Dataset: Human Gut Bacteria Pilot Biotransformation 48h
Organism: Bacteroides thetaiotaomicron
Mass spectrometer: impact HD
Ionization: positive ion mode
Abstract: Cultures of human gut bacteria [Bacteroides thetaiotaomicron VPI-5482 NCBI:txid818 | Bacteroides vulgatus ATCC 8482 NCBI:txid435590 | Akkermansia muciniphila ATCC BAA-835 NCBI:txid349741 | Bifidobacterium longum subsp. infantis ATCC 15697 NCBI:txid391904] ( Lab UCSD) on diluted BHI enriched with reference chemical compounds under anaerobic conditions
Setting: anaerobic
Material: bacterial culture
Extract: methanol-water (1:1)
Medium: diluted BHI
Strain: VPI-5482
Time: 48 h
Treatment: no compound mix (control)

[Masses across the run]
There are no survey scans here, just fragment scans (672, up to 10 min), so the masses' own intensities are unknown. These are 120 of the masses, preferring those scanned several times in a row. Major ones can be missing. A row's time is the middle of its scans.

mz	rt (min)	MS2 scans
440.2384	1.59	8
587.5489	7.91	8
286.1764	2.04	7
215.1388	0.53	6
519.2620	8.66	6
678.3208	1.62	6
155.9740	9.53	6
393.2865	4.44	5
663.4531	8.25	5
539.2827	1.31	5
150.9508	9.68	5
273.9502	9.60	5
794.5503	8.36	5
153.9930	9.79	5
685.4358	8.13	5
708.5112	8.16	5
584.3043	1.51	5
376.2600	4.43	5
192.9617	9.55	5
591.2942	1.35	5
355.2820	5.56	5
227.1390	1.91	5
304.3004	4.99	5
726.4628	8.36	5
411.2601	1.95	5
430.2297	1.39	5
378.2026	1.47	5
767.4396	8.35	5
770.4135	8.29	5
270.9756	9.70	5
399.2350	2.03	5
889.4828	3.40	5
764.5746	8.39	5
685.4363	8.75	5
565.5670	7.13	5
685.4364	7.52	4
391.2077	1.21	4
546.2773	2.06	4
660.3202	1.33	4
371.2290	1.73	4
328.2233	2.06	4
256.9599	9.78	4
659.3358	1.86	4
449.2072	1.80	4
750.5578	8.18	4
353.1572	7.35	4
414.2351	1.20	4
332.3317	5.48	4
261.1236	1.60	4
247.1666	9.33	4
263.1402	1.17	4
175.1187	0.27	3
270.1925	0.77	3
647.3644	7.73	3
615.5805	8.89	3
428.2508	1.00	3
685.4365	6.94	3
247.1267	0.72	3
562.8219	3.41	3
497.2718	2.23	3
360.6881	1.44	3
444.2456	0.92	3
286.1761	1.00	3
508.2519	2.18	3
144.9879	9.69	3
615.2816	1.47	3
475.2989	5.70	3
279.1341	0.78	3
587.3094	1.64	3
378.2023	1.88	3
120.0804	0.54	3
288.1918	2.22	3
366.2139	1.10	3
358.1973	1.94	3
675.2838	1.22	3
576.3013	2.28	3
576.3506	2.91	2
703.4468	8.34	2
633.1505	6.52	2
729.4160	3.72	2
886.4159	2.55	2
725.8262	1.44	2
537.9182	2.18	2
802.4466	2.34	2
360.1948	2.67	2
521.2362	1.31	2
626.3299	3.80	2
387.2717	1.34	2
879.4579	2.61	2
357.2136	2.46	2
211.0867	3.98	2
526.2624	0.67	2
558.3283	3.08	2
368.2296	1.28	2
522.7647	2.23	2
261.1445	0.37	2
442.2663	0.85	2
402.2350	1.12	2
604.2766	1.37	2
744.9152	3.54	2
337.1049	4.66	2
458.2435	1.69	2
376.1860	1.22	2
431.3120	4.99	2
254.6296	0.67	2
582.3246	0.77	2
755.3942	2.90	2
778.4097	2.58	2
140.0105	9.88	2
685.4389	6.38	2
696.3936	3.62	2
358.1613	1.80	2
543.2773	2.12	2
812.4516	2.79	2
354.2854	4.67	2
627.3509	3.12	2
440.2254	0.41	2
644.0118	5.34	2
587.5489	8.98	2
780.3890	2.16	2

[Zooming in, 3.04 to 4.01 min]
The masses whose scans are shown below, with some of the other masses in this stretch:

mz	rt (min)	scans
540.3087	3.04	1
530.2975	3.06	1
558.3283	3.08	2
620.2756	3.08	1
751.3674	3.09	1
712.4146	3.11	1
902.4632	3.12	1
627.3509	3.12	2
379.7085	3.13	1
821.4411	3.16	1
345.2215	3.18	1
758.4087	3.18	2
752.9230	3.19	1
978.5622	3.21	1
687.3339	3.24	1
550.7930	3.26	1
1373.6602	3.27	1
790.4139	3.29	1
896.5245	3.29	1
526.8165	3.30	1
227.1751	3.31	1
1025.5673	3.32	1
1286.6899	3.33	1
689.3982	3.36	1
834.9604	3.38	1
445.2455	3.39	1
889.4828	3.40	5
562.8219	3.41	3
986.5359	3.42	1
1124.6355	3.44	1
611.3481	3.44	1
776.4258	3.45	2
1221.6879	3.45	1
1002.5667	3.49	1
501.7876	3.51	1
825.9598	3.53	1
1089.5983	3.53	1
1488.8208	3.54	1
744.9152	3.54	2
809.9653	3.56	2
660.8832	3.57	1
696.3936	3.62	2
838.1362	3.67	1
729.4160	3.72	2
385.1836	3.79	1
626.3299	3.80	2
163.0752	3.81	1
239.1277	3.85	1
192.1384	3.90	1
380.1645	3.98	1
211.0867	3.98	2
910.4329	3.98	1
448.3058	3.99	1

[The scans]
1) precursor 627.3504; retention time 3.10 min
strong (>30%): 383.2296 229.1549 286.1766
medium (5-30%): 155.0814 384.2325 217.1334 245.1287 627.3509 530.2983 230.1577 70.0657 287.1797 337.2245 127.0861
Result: Likely Isoleucine, L-prolyl-phenylalanyl-prolylglycyl-prolyl-, CCC(C)C(NC(=O)C1CCCN1C(=O)CNC(=O)C1CCCN1C(=O)C(Cc1ccccc1)NC(=O)C1CCCN1)C(=O)O or a close isomer (C32H46N6O7, [M+H]+).
Peaks:
- 627.3509 = C32H47N6O7+ precursor
- 530.2983 = C27H40N5O6+
- 286.1766 = C13H24N3O4+
- 245.1287 = C14H17N2O2+
- 229.1549 = C11H21N2O3+
- 217.1334 = C13H17N2O+
- 155.0814 = C7H11N2O2+
- 127.0861 = C6H11N2O+
- 70.0657 = C4H8N+

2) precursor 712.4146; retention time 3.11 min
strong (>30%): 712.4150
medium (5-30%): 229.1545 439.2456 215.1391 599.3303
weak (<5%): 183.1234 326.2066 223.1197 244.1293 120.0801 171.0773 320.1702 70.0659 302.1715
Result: Tentative composition C33H56N7O10+. What was isolated is the M+2 isotope of that ion.

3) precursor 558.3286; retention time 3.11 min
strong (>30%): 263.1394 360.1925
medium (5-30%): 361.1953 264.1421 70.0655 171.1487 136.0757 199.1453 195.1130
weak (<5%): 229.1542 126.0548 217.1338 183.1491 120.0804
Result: Likely CC(C)C(N)C(=O)NC(C(=O)N1CCCC1C(=O)N1CCCC1C(=O)NC(Cc1ccccc1)C(=O)O)C(C)C or a close isomer (C29H43N5O6, [M+H]+).
Peaks:
- 263.1394 = C14H19N2O3+
- 229.1542 = C11H21N2O3+
- 195.1130 = C10H15N2O2+
- 171.1487 = C9H19N2O+
- 136.0757 = C8H10NO+
- 126.0548 = C6H8NO2+
- 70.0655 = C4H8N+

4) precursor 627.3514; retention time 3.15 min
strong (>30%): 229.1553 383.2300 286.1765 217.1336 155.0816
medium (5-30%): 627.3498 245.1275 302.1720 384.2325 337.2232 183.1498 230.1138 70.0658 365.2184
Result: [M+H]+ of C32H46N6O7; a weak lead is Isoleucine, L-prolyl-phenylalanyl-prolylglycyl-prolyl-, CCC(C)C(NC(=O)C1CCCN1C(=O)CNC(=O)C1CCCN1C(=O)C(Cc1ccccc1)NC(=O)C1CCCN1)C(=O)O or something close to it.
Peaks:
- 627.3498 = C32H47N6O7+ precursor
- 365.2184 = C18H29N4O4+
- 286.1765 = C13H24N3O4+
- 245.1275 = C14H17N2O2+
- 230.1138 = C9H16N3O4+
- 229.1553 = C11H21N2O3+
- 217.1336 = C13H17N2O+
- 183.1498 = C10H19N2O+
- 155.0816 = C7H11N2O2+
- 70.0658 = C4H8N+

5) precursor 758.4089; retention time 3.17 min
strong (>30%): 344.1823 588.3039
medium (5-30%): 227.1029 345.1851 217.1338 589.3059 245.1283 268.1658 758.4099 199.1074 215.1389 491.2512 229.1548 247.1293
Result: C37H56N7O10+; most likely C37H55N7O10 as [M+H]+. No structure assigned.
Peaks:
- 268.1658 = C13H22N3O3+
- 245.1283 = C14H17N2O2+
- 229.1548 = C11H21N2O3+
- 217.1338 = C13H17N2O+
- 215.1389 = C10H19N2O3+
- 199.1074 = C9H15N2O3+
Structure candidates for C37H55N7O10 [M+H]+, most likely first:
- CC(NC(=O)C(N)C(C)C)C(=O)N1CCCC1C(=O)NC(Cc1ccccc1)C(=O)N1CCCC1C(=O)NC(CCC(=O)O)C(=O)NC(C(=O)O)C(C)C (in silico) (0.22)
- other (0.78)

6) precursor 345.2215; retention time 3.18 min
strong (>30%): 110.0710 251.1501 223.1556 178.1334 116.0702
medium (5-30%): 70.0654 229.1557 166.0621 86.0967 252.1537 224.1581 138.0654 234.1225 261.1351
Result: Probably not a sample metabolite as such: magnesium adduct ion, MgC13H34N2O5Na+.

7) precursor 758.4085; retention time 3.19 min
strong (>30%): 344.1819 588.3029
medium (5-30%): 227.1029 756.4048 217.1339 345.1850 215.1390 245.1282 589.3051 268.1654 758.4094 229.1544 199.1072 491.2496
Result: C37H56N7O10+; most likely C37H55N7O10 as [M+H]+. No structure assigned.
Peaks:
- 491.2496 = C24H35N4O7+
- 268.1654 = C13H22N3O3+
- 245.1282 = C14H17N2O2+
- 229.1544 = C11H21N2O3+
- 217.1339 = C13H17N2O+
- 215.1390 = C10H19N2O3+
- 199.1072 = C9H15N2O3+
Structure candidates for C37H55N7O10 [M+H]+, most likely first:
- CC(NC(=O)C(N)C(C)C)C(=O)N1CCCC1C(=O)NC(Cc1ccccc1)C(=O)N1CCCC1C(=O)NC(CCC(=O)O)C(=O)NC(C(=O)O)C(C)C (in silico) (0.22)
- other (0.78)

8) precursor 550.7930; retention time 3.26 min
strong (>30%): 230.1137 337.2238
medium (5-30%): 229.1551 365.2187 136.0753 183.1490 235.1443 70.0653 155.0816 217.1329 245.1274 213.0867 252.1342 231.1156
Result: Low-mass fragments fit 70.0653 C4H8N+. Possible markers: 70.0653 (proline immonium). No confident formula. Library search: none.

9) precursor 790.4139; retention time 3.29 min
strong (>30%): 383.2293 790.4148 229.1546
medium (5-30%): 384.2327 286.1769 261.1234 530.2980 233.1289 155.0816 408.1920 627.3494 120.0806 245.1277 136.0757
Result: Likely CCC(C)C(NC(=O)C1CCCN1C(=O)CNC(=O)C1CCCN1C(=O)C(Cc1ccccc1)NC(=O)C1CCCN1C(=O)C(N)Cc1ccc(O)cc1)C(=O)O or a close isomer (C41H55N7O9, [M+H]+).
Peaks:
- 790.4148 = C41H56N7O9+ precursor
- 383.2293 = C18H31N4O5+
- 261.1234 = C14H17N2O3+
- 245.1277 = C14H17N2O2+
- 233.1289 = C13H17N2O2+
- 229.1546 = C11H21N2O3+
- 155.0816 = C7H11N2O2+
- 136.0757 = C8H10NO+
- 120.0806 = C8H10N+

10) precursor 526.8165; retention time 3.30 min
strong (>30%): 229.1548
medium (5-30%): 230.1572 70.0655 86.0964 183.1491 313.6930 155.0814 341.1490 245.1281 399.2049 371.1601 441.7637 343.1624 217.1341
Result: Low-mass fragments fit 155.0814 C7H11N2O2+, 86.0964 C5H12N+, 70.0655 C4H8N+. No confident formula. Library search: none.

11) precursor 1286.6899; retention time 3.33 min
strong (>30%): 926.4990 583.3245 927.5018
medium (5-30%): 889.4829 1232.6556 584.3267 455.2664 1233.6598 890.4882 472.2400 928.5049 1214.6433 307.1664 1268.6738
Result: Losses from the precursor: H2O to 1268.6738, 3 H2O to 1232.6556. No confident formula. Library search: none.

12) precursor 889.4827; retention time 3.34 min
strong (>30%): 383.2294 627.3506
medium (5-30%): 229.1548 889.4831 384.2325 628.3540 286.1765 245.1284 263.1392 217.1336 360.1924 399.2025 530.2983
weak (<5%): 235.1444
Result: [M+H]+ of C46H64N8O10; a weak lead is CCC(C)C(NC(=O)C1CCCN1C(=O)CNC(=O)C1CCCN1C(=O)C(Cc1ccccc1)NC(=O)C1CCCN1C(=O)C(Cc1ccc(O)cc1)NC(=O)C(N)C(C)C)C(=O)O or something close to it.
Peaks:
- 889.4831 = C46H65N8O10+ precursor
- 263.1392 = C14H19N2O3+
- 245.1284 = C14H17N2O2+
- 235.1444 = C13H19N2O2+
- 229.1548 = C11H21N2O3+
- 217.1336 = C13H17N2O+
Structure candidates for C46H64N8O10 [M+H]+, most likely first:
- CCC(C)C(NC(=O)C1CCCN1C(=O)CNC(=O)C1CCCN1C(=O)C(Cc1ccccc1)NC(=O)C1CCCN1C(=O)C(Cc1ccc(O)cc1)NC(=O)C(N)C(C)C)C(=O)O (0.38)
- other (0.62)

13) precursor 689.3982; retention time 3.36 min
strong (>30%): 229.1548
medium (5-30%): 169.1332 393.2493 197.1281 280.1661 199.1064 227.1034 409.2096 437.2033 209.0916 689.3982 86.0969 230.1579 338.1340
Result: Low-mass fragments fit 86.0969 C5H12N+. No confident formula. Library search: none.

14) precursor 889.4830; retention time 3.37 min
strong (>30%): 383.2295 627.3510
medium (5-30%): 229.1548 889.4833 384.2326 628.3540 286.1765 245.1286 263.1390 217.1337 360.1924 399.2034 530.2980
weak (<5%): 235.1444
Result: [M+H]+ of C46H64N8O10; a weak lead is CCC(C)C(NC(=O)C1CCCN1C(=O)CNC(=O)C1CCCN1C(=O)C(Cc1ccccc1)NC(=O)C1CCCN1C(=O)C(Cc1ccc(O)cc1)NC(=O)C(N)C(C)C)C(=O)O or something close to it. Likely class: Carboxylic acids and derivatives.
Peaks:
- 889.4833 = C46H65N8O10+ precursor
- 263.1390 = C14H19N2O3+
- 245.1286 = C14H17N2O2+
- 235.1444 = C13H19N2O2+
- 229.1548 = C11H21N2O3+
- 217.1337 = C13H17N2O+
Structure candidates for C46H64N8O10 [M+H]+, most likely first:
- CCC(C)C(NC(=O)C1CCCN1C(=O)CNC(=O)C1CCCN1C(=O)C(Cc1ccccc1)NC(=O)C1CCCN1C(=O)C(Cc1ccc(O)cc1)NC(=O)C(N)C(C)C)C(=O)O (0.38)
- other (0.62)

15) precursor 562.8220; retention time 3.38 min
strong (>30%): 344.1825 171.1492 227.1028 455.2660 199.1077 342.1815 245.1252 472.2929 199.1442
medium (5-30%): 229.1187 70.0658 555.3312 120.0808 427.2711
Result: Low-mass fragments fit 171.1492 C9H19N2O+, 120.0808 C8H10N+, 70.0658 C4H8N+. Possible markers: 120.0808 (phenylalanine immonium), 70.0658 (proline immonium). No confident formula. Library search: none.

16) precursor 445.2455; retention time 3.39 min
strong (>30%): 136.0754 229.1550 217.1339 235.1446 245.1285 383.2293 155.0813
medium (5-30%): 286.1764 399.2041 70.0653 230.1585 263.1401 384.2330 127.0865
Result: Losses from the precursor: C2H6O to 399.2041. Low-mass fragments fit 155.0813 C7H11N2O2+, 127.0865 C6H11N2O+, 70.0653 C4H8N+. Possible markers: 70.0653 (proline immonium). No confident formula. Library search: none.

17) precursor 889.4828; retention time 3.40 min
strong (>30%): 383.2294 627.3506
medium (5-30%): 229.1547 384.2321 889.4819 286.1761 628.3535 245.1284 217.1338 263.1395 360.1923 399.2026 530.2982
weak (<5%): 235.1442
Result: [M+H]+ of C46H64N8O10; a weak lead is CCC(C)C(NC(=O)C1CCCN1C(=O)CNC(=O)C1CCCN1C(=O)C(Cc1ccccc1)NC(=O)C1CCCN1C(=O)C(Cc1ccc(O)cc1)NC(=O)C(N)C(C)C)C(=O)O or something close to it.
Peaks:
- 889.4819 = C46H65N8O10+ precursor
- 263.1395 = C14H19N2O3+
- 245.1284 = C14H17N2O2+
- 235.1442 = C13H19N2O2+
- 229.1547 = C11H21N2O3+
- 217.1338 = C13H17N2O+
Structure candidates for C46H64N8O10 [M+H]+, most likely first:
- CCC(C)C(NC(=O)C1CCCN1C(=O)CNC(=O)C1CCCN1C(=O)C(Cc1ccccc1)NC(=O)C1CCCN1C(=O)C(Cc1ccc(O)cc1)NC(=O)C(N)C(C)C)C(=O)O (0.38)
- other (0.62)

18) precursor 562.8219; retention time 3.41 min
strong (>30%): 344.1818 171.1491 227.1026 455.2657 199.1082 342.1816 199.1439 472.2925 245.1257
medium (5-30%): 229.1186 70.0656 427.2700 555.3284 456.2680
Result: Low-mass fragments fit 171.1491 C9H19N2O+, 70.0656 C4H8N+. Possible markers: 70.0656 (proline immonium). No confident formula. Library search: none.

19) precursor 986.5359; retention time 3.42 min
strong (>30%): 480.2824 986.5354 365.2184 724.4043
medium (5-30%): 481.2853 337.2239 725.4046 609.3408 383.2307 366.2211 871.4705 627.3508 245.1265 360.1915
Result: [M+H]+ of C51H71N9O11; a weak lead is CCC(C)C(NC(=O)C1CCCN1C(=O)CNC(=O)C1CCCN1C(=O)C(Cc1ccccc1)NC(=O)C1CCCN1C(=O)C(Cc1ccc(O)cc1)NC(=O)C(N)C(C)C)C(=O)N1CCCC1C(=O)O or something close to it.
Peaks:
- 986.5354 = C51H72N9O11+ precursor
- 337.2239 = C17H29N4O3+

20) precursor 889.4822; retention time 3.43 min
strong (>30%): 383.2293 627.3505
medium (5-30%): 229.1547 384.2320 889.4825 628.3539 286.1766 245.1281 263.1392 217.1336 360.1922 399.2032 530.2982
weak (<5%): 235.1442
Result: [M+H]+ of C46H64N8O10; a weak lead is CCC(C)C(NC(=O)C1CCCN1C(=O)CNC(=O)C1CCCN1C(=O)C(Cc1ccccc1)NC(=O)C1CCCN1C(=O)C(Cc1ccc(O)cc1)NC(=O)C(N)C(C)C)C(=O)O or something close to it.
Peaks:
- 889.4825 = C46H65N8O10+ precursor
- 263.1392 = C14H19N2O3+
- 245.1281 = C14H17N2O2+
- 235.1442 = C13H19N2O2+
- 229.1547 = C11H21N2O3+
- 217.1336 = C13H17N2O+
Structure candidates for C46H64N8O10 [M+H]+, most likely first:
- CCC(C)C(NC(=O)C1CCCN1C(=O)CNC(=O)C1CCCN1C(=O)C(Cc1ccccc1)NC(=O)C1CCCN1C(=O)C(Cc1ccc(O)cc1)NC(=O)C(N)C(C)C)C(=O)O (0.38)
- other (0.62)

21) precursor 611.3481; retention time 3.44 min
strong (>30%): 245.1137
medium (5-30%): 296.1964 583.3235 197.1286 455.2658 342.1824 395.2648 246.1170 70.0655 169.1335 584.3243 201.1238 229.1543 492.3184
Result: Low-mass fragments fit 169.1335 C9H17N2O+, 70.0655 C4H8N+. No confident formula. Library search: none.

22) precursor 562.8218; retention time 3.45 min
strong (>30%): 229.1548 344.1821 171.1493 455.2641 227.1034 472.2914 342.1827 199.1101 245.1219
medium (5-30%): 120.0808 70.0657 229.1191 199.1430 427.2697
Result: Low-mass fragments fit 171.1493 C9H19N2O+, 120.0808 C8H10N+, 70.0657 C4H8N+. Possible markers: 120.0808 (phenylalanine immonium), 70.0657 (proline immonium). No confident formula. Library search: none.

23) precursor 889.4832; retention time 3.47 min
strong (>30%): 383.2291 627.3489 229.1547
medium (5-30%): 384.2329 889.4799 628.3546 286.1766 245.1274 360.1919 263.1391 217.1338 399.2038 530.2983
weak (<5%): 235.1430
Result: [M+H]+ of C46H64N8O10; a weak lead is CCC(C)C(NC(=O)C1CCCN1C(=O)CNC(=O)C1CCCN1C(=O)C(Cc1ccccc1)NC(=O)C1CCCN1C(=O)C(Cc1ccc(O)cc1)NC(=O)C(N)C(C)C)C(=O)O or something close to it. Likely class: Carboxylic acids and derivatives.
Peaks:
- 889.4799 = C46H65N8O10+ precursor
- 263.1391 = C14H19N2O3+
- 245.1274 = C14H17N2O2+
- 235.1430 = C13H19N2O2+
- 229.1547 = C11H21N2O3+
- 217.1338 = C13H17N2O+
Structure candidates for C46H64N8O10 [M+H]+, most likely first:
- CCC(C)C(NC(=O)C1CCCN1C(=O)CNC(=O)C1CCCN1C(=O)C(Cc1ccccc1)NC(=O)C1CCCN1C(=O)C(Cc1ccc(O)cc1)NC(=O)C(N)C(C)C)C(=O)O (0.38)
- other (0.62)

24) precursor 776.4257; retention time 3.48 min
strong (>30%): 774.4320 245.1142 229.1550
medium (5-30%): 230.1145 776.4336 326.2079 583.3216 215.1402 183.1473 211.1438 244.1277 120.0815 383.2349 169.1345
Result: Low-mass fragments fit 120.0815 C8H10N+. No confident formula. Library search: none.

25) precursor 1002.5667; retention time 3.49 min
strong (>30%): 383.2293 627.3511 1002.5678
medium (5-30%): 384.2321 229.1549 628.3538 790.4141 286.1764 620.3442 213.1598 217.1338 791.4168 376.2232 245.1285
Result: C52H76N9O11+; most likely C52H75N9O11 as [M+H]+. No structure assigned.
Peaks:
- 1002.5678 = C52H76N9O11+ precursor
- 245.1285 = C14H17N2O2+
- 229.1549 = C11H21N2O3+
- 217.1338 = C13H17N2O+
- 213.1598 = C11H21N2O2+

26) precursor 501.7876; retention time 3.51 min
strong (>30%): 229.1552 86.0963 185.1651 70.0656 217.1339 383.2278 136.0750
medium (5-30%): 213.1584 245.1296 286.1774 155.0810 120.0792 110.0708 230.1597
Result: Low-mass fragments fit 110.0708 C5H8N3+, 86.0963 C5H12N+, 70.0656 C4H8N+. Possible markers: 110.0708 (histidine immonium), 86.0963 (leucine or isoleucine immonium), 70.0656 (proline immonium). No confident formula. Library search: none.

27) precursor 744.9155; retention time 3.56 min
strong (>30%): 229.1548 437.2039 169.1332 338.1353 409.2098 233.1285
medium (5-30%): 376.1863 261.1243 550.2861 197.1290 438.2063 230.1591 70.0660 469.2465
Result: No confident formula. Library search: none.

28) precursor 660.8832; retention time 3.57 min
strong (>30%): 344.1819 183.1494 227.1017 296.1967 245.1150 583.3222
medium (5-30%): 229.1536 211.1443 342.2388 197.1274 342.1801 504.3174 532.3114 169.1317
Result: No confident formula. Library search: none.

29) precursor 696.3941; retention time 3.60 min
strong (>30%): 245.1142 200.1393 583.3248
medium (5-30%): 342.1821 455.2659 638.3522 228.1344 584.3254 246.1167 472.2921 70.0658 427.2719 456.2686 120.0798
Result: Low-mass fragments fit 120.0798 C8H10N+, 70.0658 C4H8N+. No confident formula. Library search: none.

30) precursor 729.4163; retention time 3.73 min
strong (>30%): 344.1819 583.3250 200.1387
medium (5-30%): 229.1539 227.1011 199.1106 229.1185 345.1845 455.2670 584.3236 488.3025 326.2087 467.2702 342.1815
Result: No confident formula. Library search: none.

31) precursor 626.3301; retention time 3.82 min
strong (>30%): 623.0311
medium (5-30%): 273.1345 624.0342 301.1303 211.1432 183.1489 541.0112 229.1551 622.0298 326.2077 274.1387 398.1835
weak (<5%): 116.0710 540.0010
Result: C31H44N7O7+; most likely C31H43N7O7 as [M+H]+. No structure assigned. Some main peaks are unassigned, so the spectrum may be mixed.

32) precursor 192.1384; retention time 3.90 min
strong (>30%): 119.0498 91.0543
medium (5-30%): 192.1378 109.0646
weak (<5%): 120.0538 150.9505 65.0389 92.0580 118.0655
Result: The ion is C12H18NO+. This scan alone may not settle the call.
Peaks:
- 192.1378 = C12H18NO+ precursor
- 119.0498 = C8H7O+
- 109.0646 = C7H9O+
- 91.0543 = C7H7+

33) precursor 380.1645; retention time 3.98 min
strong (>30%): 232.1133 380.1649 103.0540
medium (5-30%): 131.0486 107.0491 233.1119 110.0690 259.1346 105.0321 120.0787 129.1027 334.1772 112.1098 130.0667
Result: Low-mass fragments fit 129.1027 C6H13N2O+, 107.0491 C7H7O+, 103.0540 C8H7+. No confident formula. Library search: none.

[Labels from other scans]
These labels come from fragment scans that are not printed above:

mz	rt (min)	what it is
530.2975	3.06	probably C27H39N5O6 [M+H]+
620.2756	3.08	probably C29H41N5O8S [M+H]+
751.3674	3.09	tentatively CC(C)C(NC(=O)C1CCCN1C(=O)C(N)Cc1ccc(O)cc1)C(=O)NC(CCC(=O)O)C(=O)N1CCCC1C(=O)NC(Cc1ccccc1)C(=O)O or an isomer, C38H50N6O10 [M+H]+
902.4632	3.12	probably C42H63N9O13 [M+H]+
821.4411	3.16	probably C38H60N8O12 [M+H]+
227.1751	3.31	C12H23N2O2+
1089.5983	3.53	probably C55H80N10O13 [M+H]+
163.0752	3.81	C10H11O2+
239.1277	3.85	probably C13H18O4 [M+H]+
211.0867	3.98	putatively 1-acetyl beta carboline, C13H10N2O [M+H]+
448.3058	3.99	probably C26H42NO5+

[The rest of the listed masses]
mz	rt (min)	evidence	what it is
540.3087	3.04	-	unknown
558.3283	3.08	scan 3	likely CC(C)C(N)C(=O)NC(C(=O)N1CCCC1C(=O)N1CCCC1C(=O)NC(Cc1ccccc1)C(=O)O)C(C)C or an isomer, C29H43N5O6 [M+H]+
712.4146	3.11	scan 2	perhaps an isotope peak of C33H56N7O10+
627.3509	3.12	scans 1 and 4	likely Isoleucine, L-prolyl-phenylalanyl-prolylglycyl-prolyl- or an isomer, C32H46N6O7 [M+H]+
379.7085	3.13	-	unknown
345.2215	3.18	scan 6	probably a magnesium adduct ion
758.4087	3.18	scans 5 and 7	probably C37H55N7O10 [M+H]+
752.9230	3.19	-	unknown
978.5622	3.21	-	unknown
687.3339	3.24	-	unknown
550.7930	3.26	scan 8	unknown
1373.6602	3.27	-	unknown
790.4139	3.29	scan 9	likely CCC(C)C(NC(=O)C1CCCN1C(=O)CNC(=O)C1CCCN1C(=O)C(Cc1ccccc1)NC(=O)C1CCCN1C(=O)C(N)Cc1ccc(O)cc1)C(=O)O or an isomer, C41H55N7O9 [M+H]+
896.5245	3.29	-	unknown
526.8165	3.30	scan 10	unknown
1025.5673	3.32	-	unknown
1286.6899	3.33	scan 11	unknown
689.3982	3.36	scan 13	unknown
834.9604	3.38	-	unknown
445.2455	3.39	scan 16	unknown
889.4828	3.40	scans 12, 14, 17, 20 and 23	tentatively CCC(C)C(NC(=O)C1CCCN1C(=O)CNC(=O)C1CCCN1C(=O)C(Cc1ccccc1)NC(=O)C1CCCN1C(=O)C(Cc1ccc(O)cc1)NC(=O)C(N)C(C)C)C(=O)O or an isomer, C46H64N8O10 [M+H]+
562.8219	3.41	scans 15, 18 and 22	unknown
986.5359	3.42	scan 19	tentatively CCC(C)C(NC(=O)C1CCCN1C(=O)CNC(=O)C1CCCN1C(=O)C(Cc1ccccc1)NC(=O)C1CCCN1C(=O)C(Cc1ccc(O)cc1)NC(=O)C(N)C(C)C)C(=O)N1CCCC1C(=O)O or an isomer, C51H71N9O11 [M+H]+
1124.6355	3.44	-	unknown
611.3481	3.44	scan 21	unknown
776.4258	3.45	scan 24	unknown
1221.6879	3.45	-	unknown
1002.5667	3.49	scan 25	probably C52H75N9O11 [M+H]+
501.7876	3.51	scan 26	unknown
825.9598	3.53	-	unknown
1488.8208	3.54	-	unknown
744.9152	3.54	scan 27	unknown
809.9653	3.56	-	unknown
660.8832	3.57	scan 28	unknown
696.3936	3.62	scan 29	unknown
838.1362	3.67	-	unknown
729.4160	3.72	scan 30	unknown
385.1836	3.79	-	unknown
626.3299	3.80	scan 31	probably C31H43N7O7 [M+H]+ (the spectrum may be mixed)
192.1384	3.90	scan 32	probably C12H18NO+
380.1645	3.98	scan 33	unknown
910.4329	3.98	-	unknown